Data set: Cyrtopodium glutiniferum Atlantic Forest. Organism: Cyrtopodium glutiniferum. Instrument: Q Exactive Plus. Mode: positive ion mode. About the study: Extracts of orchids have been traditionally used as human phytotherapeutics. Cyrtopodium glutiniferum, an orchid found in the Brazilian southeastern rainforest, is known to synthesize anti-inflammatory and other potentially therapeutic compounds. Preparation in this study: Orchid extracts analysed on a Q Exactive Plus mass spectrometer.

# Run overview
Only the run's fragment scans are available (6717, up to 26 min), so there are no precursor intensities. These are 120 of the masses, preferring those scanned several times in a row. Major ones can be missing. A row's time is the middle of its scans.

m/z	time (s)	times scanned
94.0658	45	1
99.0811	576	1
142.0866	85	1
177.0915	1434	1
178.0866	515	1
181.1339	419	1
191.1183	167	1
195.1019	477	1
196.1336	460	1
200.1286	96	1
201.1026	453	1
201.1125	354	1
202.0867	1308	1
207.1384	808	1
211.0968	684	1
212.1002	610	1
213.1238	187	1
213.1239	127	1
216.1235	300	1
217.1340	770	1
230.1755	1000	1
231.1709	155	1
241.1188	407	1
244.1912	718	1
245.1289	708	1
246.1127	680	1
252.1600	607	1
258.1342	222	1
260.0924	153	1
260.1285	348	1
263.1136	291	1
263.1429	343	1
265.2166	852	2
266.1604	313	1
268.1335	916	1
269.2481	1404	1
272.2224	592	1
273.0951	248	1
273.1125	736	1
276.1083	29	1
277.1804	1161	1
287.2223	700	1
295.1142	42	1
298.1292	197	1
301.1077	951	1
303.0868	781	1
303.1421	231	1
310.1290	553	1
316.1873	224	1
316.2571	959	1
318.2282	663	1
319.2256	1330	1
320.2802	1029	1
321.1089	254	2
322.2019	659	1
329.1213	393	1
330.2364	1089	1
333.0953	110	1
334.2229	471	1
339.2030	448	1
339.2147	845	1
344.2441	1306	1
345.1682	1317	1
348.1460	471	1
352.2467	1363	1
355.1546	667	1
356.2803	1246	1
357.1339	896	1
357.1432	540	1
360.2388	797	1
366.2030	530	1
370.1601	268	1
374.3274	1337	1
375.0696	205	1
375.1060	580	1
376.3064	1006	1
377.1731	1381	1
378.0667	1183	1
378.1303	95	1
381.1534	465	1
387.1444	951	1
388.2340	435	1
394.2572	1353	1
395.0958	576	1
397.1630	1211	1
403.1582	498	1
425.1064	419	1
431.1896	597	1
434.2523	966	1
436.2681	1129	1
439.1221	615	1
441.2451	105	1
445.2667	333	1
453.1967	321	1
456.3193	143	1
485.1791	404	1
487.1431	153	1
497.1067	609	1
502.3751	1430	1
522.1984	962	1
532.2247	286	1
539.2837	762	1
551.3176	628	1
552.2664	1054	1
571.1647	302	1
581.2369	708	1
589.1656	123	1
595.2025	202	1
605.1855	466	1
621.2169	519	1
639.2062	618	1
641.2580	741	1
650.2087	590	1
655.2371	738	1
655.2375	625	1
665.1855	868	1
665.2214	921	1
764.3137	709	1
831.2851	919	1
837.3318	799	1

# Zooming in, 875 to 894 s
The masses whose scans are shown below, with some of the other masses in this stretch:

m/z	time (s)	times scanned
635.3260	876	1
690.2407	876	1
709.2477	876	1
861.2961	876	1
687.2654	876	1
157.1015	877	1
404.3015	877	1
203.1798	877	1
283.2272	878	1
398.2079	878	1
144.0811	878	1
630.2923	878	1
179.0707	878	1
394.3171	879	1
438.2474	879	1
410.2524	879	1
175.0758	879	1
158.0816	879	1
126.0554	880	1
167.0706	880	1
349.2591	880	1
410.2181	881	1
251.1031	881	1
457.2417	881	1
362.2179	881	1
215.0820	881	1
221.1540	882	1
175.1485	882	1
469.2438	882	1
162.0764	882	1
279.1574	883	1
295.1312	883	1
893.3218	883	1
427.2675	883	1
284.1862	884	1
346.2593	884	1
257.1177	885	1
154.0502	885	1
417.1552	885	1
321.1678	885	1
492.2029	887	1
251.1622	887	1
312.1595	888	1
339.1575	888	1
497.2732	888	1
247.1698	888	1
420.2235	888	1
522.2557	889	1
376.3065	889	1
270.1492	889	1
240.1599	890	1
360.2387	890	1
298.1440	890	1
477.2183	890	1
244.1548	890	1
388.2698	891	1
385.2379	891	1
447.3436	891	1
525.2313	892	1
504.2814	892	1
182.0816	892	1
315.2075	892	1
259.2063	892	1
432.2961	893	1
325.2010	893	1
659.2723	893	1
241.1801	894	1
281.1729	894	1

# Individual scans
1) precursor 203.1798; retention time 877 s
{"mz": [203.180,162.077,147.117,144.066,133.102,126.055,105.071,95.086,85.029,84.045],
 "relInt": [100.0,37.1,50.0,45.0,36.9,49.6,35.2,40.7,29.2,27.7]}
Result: The ion is C15H23+.
Peak formulas, by exact mass:
203.180: C15H23+ (precursor)
147.117: C11H15+ loss of C4H8
133.102: C10H13+ loss of C5H10
105.071: C8H9+ loss of C7H14
95.086: C7H11+

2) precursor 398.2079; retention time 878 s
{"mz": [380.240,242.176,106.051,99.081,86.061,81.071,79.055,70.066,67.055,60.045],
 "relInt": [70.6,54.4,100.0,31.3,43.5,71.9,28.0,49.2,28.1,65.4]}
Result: Fragments with one fitting formula: 106.051 C3H8NO3+, 99.081 C6H11O+, 86.061 C4H8NO+, 79.055 C6H7+, 67.055 C5H7+.

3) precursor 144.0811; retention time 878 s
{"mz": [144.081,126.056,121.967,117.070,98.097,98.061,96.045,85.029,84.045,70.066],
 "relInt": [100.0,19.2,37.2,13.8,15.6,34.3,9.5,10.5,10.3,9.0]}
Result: Tentative composition C10H10N+.

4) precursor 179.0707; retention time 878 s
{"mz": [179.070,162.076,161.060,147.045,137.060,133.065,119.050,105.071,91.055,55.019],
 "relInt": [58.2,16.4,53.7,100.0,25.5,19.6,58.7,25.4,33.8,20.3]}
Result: Losses from the precursor: H2O to 161.060, CH4O to 147.045, C2H2O to 137.060, C2H4O2 to 119.050. Tentative formulas, best first: C10H11O3+ 0.95. The first would be C10H10O3 as [M+H]+. If C10H11O3+: assigned product ions: 161.060 C10H9O2+, 147.045 C9H7O2+, 137.060 C8H9O2+, 133.065 C9H9O+, 119.050 C8H7O+, 105.071 C8H9+, 91.055 C7H7+, 55.019 C3H3O+.

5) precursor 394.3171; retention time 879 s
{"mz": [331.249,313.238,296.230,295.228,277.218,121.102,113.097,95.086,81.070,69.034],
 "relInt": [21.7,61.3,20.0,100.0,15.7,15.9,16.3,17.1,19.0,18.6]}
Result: Tentative composition C20H44NO6+. This ion alone may not settle the call.
Peak formulas, by exact mass:
295.228: C18H31O3+
277.218: C18H29O2+
121.102: C9H13+
113.097: C7H13O+
95.086: C7H11+
81.070: C6H9+
69.034: C4H5O+

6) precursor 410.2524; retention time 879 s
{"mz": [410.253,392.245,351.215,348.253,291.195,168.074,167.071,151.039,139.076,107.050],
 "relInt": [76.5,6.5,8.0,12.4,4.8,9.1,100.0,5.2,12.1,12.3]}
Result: Tentative composition C20H37NNaO6+.
Peak formulas, by exact mass:
410.253: C20H37NNaO6+ (precursor)
351.215: C18H32NaO5+ loss of C2H5NO
348.253: C19H35NNaO3+ loss of CH2O3
291.195: C16H28NaO3+
167.071: C9H11O3+
151.039: C8H7O3+
139.076: C8H11O2+
107.050: C7H7O+

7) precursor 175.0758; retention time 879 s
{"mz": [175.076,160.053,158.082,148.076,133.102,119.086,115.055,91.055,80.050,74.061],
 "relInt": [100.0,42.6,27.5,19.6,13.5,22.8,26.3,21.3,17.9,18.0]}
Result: The ion is C11H11O2+. Possibly formed in the source.

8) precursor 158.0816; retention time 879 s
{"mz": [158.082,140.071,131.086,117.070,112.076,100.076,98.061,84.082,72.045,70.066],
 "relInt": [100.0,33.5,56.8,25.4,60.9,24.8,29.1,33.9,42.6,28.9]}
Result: Likely formula C7H11NO3 ([M+H]+, ion C7H12NO3+).
Peak formulas, by exact mass:
158.082: C7H12NO3+ (precursor)
140.071: C7H10NO2+ loss of H2O
112.076: C6H10NO+ loss of CH2O2
100.076: C5H10NO+ loss of C2H2O2
98.061: C5H8NO+ loss of C2H4O2
84.082: C5H10N+ loss of C2H2O3
72.045: C3H6NO+ loss of C4H6O2
70.066: C4H8N+ loss of C3H4O3

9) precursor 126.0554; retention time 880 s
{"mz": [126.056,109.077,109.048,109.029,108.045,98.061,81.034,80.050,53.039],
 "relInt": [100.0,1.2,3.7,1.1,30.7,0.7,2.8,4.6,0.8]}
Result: The ion is C6H8NO2+.
Peak formulas, by exact mass:
126.056: C6H8NO2+ (precursor)
108.045: C6H6NO+ loss of H2O
81.034: C5H5O+ loss of CH3NO
80.050: C5H6N+ loss of CH2O2

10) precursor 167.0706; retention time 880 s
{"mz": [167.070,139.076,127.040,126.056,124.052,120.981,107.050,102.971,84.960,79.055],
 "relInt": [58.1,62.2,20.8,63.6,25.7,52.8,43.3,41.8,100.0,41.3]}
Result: Tentative composition C9H11O3+. Much of the strong signal is not assigned to this ion.

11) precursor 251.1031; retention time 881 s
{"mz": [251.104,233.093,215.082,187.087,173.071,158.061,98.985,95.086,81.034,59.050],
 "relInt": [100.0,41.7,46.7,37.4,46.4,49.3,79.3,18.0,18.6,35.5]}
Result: Tentative composition C12H15N2O4+.
Peak formulas, by exact mass:
251.104: C12H15N2O4+ (precursor)
233.093: C12H13N2O3+ loss of H2O
215.082: C12H11N2O2+ loss of 2 H2O
187.087: C11H11N2O+ loss of CH2O2 + H2O
173.071: C10H9N2O+ loss of C2H6O3
158.061: C10H8NO+ loss of C2H7NO3
95.086: C7H11+
81.034: C5H5O+
59.050: C3H7O+
Possible structures for C12H14N2O4 [M+H]+ (probability):
2-(furan-2-yl)-5-(2S,3S,4-trihydroxybutyl)pyrazine, OCC(O)C(O)Cc1cnc(-c2ccco2)cn1 (0.10)
2-(furan-2-yl)-6-(2S,3S,4-trihydroxybutyl)pyrazine, OCC(O)C(O)Cc1cncc(-c2ccco2)n1 (0.10)
not listed (0.80)

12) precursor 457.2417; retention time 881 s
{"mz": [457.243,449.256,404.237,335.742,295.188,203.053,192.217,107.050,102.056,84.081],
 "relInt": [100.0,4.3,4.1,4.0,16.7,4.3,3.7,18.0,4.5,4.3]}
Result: Fragments with one fitting formula: 107.050 C7H7O+, 102.056 C4H8NO2+, 84.081 C5H10N+.

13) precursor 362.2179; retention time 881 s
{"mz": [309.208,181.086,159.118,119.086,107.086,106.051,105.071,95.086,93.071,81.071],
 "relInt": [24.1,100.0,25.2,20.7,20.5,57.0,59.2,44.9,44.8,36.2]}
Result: Tentative composition C17H32NO7+. This spectrum alone may not be enough to confirm it.
Peak formulas, by exact mass:
181.086: C10H13O3+
159.118: C12H15+
119.086: C9H11+
107.086: C8H11+
105.071: C8H9+
95.086: C7H11+
93.071: C7H9+
81.071: C6H9+

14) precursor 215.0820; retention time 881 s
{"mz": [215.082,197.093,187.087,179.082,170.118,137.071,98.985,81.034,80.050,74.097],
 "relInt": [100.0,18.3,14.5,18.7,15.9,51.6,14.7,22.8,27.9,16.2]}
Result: The ion is C12H11N2O2+.

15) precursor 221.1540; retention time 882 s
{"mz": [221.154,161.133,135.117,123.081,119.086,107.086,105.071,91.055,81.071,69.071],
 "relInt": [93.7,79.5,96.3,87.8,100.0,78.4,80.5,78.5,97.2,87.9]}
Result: The ion is C14H21O2+.
Peak formulas, by exact mass:
221.154: C14H21O2+ (precursor)
161.133: C12H17+ loss of C2H4O2
135.117: C10H15+ loss of C4H6O2
123.081: C8H11O+ loss of C6H10O
119.086: C9H11+
107.086: C8H11+
105.071: C8H9+
91.055: C7H7+
81.071: C6H9+
69.071: C5H9+

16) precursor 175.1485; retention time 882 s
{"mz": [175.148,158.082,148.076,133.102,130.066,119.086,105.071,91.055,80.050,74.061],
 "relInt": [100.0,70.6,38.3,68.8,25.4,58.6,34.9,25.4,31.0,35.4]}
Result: Losses from the precursor: C3H6 to 133.102, C4H8 to 119.086. Fragments with one fitting formula: 133.102 C10H13+, 119.086 C9H11+, 105.071 C8H9+, 91.055 C7H7+.

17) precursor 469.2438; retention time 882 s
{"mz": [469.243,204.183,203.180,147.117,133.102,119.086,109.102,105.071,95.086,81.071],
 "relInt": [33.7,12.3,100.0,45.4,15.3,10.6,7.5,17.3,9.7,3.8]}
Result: Tentative composition C24H37O9+.
Peak formulas, by exact mass:
469.243: C24H37O9+ (precursor)
203.180: C15H23+
147.117: C11H15+
133.102: C10H13+
119.086: C9H11+
109.102: C8H13+
105.071: C8H9+
95.086: C7H11+

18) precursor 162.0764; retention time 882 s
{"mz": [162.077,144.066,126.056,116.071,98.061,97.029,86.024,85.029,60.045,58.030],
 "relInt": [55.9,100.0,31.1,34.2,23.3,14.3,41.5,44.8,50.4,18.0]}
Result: The ion is C6H12NO4+.
Peak formulas, by exact mass:
162.077: C6H12NO4+ (precursor)
144.066: C6H10NO3+ loss of H2O
126.056: C6H8NO2+ loss of 2 H2O
116.071: C5H10NO2+ loss of CH2O2
98.061: C5H8NO+ loss of CH2O2 + H2O
97.029: C5H5O2+
86.024: C3H4NO2+ loss of C3H8O2
85.029: C4H5O2+ loss of C2H7NO2
60.045: C2H6NO+
58.030: C2H4NO+
Possible structures (probability):
2-amino-3,4,5,6-tetrahydroxyhexanal, NC(C=O)C(O)C(O)C(O)CO as [M+H-H2O]+ (0.11)
Glucosamine, NC1C(O)OC(CO)C(O)C1O as [M+H-H2O]+ (0.05)
3-amino-2,3-dideoxy-scyllo-inosose, NC1CC(=O)C(O)C(O)C1O as [M+H]+ (0.03)
not listed (0.81)

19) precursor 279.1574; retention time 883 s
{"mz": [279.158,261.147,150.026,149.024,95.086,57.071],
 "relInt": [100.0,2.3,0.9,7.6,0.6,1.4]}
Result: Tentative composition C14H24NaO4+.

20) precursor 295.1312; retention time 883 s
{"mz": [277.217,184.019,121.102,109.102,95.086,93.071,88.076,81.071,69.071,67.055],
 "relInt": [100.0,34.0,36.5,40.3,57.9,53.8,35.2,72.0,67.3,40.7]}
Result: Fragments with one fitting formula: 121.102 C9H13+, 109.102 C8H13+, 95.086 C7H11+, 93.071 C7H9+, 88.076 C4H10NO+, 81.071 C6H9+, 67.055 C5H7+.

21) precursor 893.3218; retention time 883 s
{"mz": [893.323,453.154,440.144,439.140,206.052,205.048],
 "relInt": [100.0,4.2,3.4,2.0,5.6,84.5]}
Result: Tentative composition C44H54NaO18+.
Peak formulas, by exact mass:
893.323: C44H54NaO18+ (precursor)
453.154: C23H26NaO8+
205.048: C9H10NaO4+
Possible structures for C44H54O18 [M+Na]+ (probability):
COc1cc(C(O)C(CO)Oc2c(OC)cc(C3OCC4C(c5cc(OC)c(OC(CO)C(O)c6cc(OC)c(O)c(OC)c6)c(OC)c5)OCC34)cc2OC)cc(OC)c1O (in silico) (0.14)
not listed (0.86)

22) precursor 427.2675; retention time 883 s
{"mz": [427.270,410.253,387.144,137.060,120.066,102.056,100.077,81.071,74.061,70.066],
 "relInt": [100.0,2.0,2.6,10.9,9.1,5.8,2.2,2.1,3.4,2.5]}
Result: Fragments with one fitting formula: 137.060 C8H9O2+, 120.066 C4H10NO3+, 102.056 C4H8NO2+, 100.077 C5H10NO+, 74.061 C3H8NO+.

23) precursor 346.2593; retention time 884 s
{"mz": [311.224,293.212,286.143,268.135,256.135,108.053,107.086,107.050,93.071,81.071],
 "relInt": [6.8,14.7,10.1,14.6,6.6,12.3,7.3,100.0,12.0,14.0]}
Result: Likely formula C18H32O5 ([M+NH4]+, ion C18H36NO5+).
Peak formulas, by exact mass:
311.224: C18H31O4+ loss of H2O + NH3
293.212: C18H29O3+ loss of 2 H2O + NH3
107.086: C8H11+
107.050: C7H7O+
93.071: C7H9+
81.071: C6H9+

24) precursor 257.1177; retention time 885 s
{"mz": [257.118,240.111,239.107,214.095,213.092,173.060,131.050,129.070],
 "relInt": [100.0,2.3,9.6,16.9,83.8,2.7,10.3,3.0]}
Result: Likely formula C16H16O3 ([M+H]+, ion C16H17O3+).
Peak formulas, by exact mass:
257.118: C16H17O3+ (precursor)
239.107: C16H15O2+ loss of H2O
213.092: C14H13O2+ loss of C2H4O
131.050: C9H7O+

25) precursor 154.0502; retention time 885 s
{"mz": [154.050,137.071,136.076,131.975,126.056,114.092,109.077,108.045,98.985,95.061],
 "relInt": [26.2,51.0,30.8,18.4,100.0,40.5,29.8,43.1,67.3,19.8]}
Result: Likely formula C7H7NO3 ([M+H]+, ion C7H8NO3+). Much of the strong signal is not assigned to this ion.

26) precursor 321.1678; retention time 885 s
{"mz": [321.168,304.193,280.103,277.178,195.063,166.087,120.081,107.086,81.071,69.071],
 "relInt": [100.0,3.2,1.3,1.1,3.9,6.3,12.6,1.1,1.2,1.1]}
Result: Fragments with one fitting formula: 120.081 C8H10N+, 107.086 C8H11+, 81.071 C6H9+, 69.071 C5H9+.

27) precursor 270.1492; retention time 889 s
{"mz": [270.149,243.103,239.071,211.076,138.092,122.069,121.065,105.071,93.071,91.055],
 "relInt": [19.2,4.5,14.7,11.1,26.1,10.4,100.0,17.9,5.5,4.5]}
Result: A weak lead: FA 9:4 amide of tyramine, C17H19NO2, [M+H]+.
Peak formulas, by exact mass:
270.149: C17H20NO2+ (precursor)
211.076: C14H11O2+ loss of C3H9N
138.092: C8H12NO+
121.065: C8H9O+
105.071: C8H9+
93.071: C7H9+
91.055: C7H7+

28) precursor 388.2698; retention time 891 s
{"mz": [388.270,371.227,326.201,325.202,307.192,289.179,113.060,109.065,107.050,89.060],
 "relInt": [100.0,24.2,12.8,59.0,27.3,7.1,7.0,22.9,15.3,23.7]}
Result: Tentative composition C20H38NO6+. This ion alone may not settle the call.
Peak formulas, by exact mass:
388.270: C20H38NO6+ (precursor)
325.202: C18H29O5+
307.192: C18H27O4+
113.060: C6H9O2+
109.065: C7H9O+
107.050: C7H7O+
89.060: C4H9O2+

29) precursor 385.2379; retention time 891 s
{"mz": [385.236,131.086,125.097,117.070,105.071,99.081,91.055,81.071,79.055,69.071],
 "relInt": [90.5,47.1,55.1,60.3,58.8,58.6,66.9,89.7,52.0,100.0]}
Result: Fragments with one fitting formula: 131.086 C10H11+, 125.097 C8H13O+, 117.070 C9H9+, 105.071 C8H9+, 99.081 C6H11O+, 91.055 C7H7+, 81.071 C6H9+, 79.055 C6H7+, 69.071 C5H9+.

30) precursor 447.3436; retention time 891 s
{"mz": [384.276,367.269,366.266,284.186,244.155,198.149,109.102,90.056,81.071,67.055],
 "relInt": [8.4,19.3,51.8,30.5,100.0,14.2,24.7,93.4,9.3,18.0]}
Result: Tentative composition C23H47N2O6+.
Peak formulas, by exact mass:
384.276: C21H38NO5+
366.266: C21H36NO4+
244.155: C12H22NO4+
198.149: C11H20NO2+
109.102: C8H13+
90.056: C3H8NO2+
81.071: C6H9+
67.055: C5H7+

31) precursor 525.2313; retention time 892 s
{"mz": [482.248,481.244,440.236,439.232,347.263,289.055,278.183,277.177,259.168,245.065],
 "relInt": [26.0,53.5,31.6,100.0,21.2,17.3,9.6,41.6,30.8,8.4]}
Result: Losses from the precursor: CO2 to 481.244, C3H2O3 to 439.232.

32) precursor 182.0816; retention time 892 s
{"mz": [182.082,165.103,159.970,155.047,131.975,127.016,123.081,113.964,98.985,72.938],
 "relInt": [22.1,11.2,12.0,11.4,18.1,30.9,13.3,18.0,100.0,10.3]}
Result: Tentative composition C9H12NO3+. This spectrum alone may not be enough to confirm it. Much of the strong signal is not assigned to this ion.

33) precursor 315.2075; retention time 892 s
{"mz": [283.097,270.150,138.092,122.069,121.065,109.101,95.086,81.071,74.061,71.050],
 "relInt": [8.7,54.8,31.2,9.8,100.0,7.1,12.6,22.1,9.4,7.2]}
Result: Likely formula C19H23NO2 ([M+NH4]+, ion C19H27N2O2+).
Peak formulas, by exact mass:
270.150: C17H20NO2+ loss of C2H7N
138.092: C8H12NO+
121.065: C8H9O+
109.101: C8H13+
95.086: C7H11+
81.071: C6H9+
74.061: C3H8NO+
71.050: C4H7O+

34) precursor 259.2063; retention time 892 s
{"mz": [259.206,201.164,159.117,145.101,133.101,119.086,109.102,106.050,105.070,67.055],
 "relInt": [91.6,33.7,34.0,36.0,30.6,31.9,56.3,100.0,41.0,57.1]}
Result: The ion is C18H27O+.
Peak formulas, by exact mass:
259.206: C18H27O+ (precursor)
159.117: C12H15+
145.101: C11H13+
133.101: C10H13+
119.086: C9H11+
109.102: C8H13+
105.070: C8H9+
67.055: C5H7+

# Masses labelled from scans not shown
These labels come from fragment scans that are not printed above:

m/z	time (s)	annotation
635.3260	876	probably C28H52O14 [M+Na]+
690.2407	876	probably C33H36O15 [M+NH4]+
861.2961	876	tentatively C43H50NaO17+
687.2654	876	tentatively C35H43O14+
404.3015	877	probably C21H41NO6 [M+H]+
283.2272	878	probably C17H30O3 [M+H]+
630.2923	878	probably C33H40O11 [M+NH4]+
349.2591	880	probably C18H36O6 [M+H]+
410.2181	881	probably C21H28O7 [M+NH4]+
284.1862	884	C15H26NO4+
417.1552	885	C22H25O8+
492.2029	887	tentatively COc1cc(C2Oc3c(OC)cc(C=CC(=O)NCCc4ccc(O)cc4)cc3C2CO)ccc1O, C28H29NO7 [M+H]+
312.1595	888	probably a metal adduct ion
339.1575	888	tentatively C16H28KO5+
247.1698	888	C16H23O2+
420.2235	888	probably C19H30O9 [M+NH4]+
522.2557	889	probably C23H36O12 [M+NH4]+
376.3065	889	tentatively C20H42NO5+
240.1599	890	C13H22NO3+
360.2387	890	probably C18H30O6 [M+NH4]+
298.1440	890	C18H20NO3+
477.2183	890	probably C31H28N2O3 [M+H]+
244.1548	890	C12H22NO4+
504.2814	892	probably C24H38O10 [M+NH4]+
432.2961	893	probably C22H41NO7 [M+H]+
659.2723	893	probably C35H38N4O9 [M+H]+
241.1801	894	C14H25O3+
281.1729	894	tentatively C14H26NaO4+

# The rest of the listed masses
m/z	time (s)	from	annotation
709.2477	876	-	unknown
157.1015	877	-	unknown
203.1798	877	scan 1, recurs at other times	C15H23+ (perhaps background, or a peak's tail)
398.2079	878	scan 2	unknown
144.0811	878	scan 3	tentatively C10H10N+
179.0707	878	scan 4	unknown
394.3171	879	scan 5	tentatively C20H44NO6+
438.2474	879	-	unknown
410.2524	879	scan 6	tentatively C20H37NNaO6+
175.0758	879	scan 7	probably C11H11O2+
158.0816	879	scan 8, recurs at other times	probably C7H11NO3 [M+H]+ (perhaps background, or a peak's tail)
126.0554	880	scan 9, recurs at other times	C6H8NO2+ (perhaps background, or a peak's tail)
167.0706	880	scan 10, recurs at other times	tentatively C9H11O3+ (the spectrum may be mixed) (perhaps background, or a peak's tail)
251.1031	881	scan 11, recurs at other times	tentatively C12H15N2O4+ (perhaps background, or a peak's tail)
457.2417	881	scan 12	unknown
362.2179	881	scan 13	tentatively C17H32NO7+
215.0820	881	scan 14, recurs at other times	probably C12H11N2O2+ (perhaps background, or a peak's tail)
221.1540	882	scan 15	C14H21O2+
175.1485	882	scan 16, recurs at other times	unknown (perhaps background, or a peak's tail)
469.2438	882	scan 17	tentatively C24H37O9+
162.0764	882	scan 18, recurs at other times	C6H12NO4+ (perhaps background, or a peak's tail)
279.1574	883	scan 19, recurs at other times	tentatively C14H24NaO4+ (perhaps background, or a peak's tail)
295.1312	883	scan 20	unknown
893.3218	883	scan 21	tentatively C44H54NaO18+
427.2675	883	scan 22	unknown
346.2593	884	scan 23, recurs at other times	probably C18H32O5 [M+NH4]+ (perhaps background, or a peak's tail)
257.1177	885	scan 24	probably C16H16O3 [M+H]+
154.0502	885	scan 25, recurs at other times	probably C7H7NO3 [M+H]+ (the spectrum may be mixed) (perhaps background, or a peak's tail)
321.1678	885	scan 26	unknown
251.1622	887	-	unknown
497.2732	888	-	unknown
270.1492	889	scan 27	tentatively FA 9:4 amide of tyramine, C17H19NO2 [M+H]+
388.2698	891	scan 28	tentatively C20H38NO6+
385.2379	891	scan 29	unknown
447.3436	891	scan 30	tentatively C23H47N2O6+
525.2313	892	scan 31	unknown
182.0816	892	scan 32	tentatively C9H12NO3+ (the spectrum may be mixed)
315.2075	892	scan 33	probably C19H23NO2 [M+NH4]+
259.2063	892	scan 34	C18H27O+
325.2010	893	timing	probably [M+H-H2O]+ of the molecule that gives 360.2387 (C18H30O6)

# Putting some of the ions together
- At 890 s, 2 masses probably come from one molecule, C18H30O6: 360.2387 [M+NH4]+ and 325.2010 [M+H-H2O]+.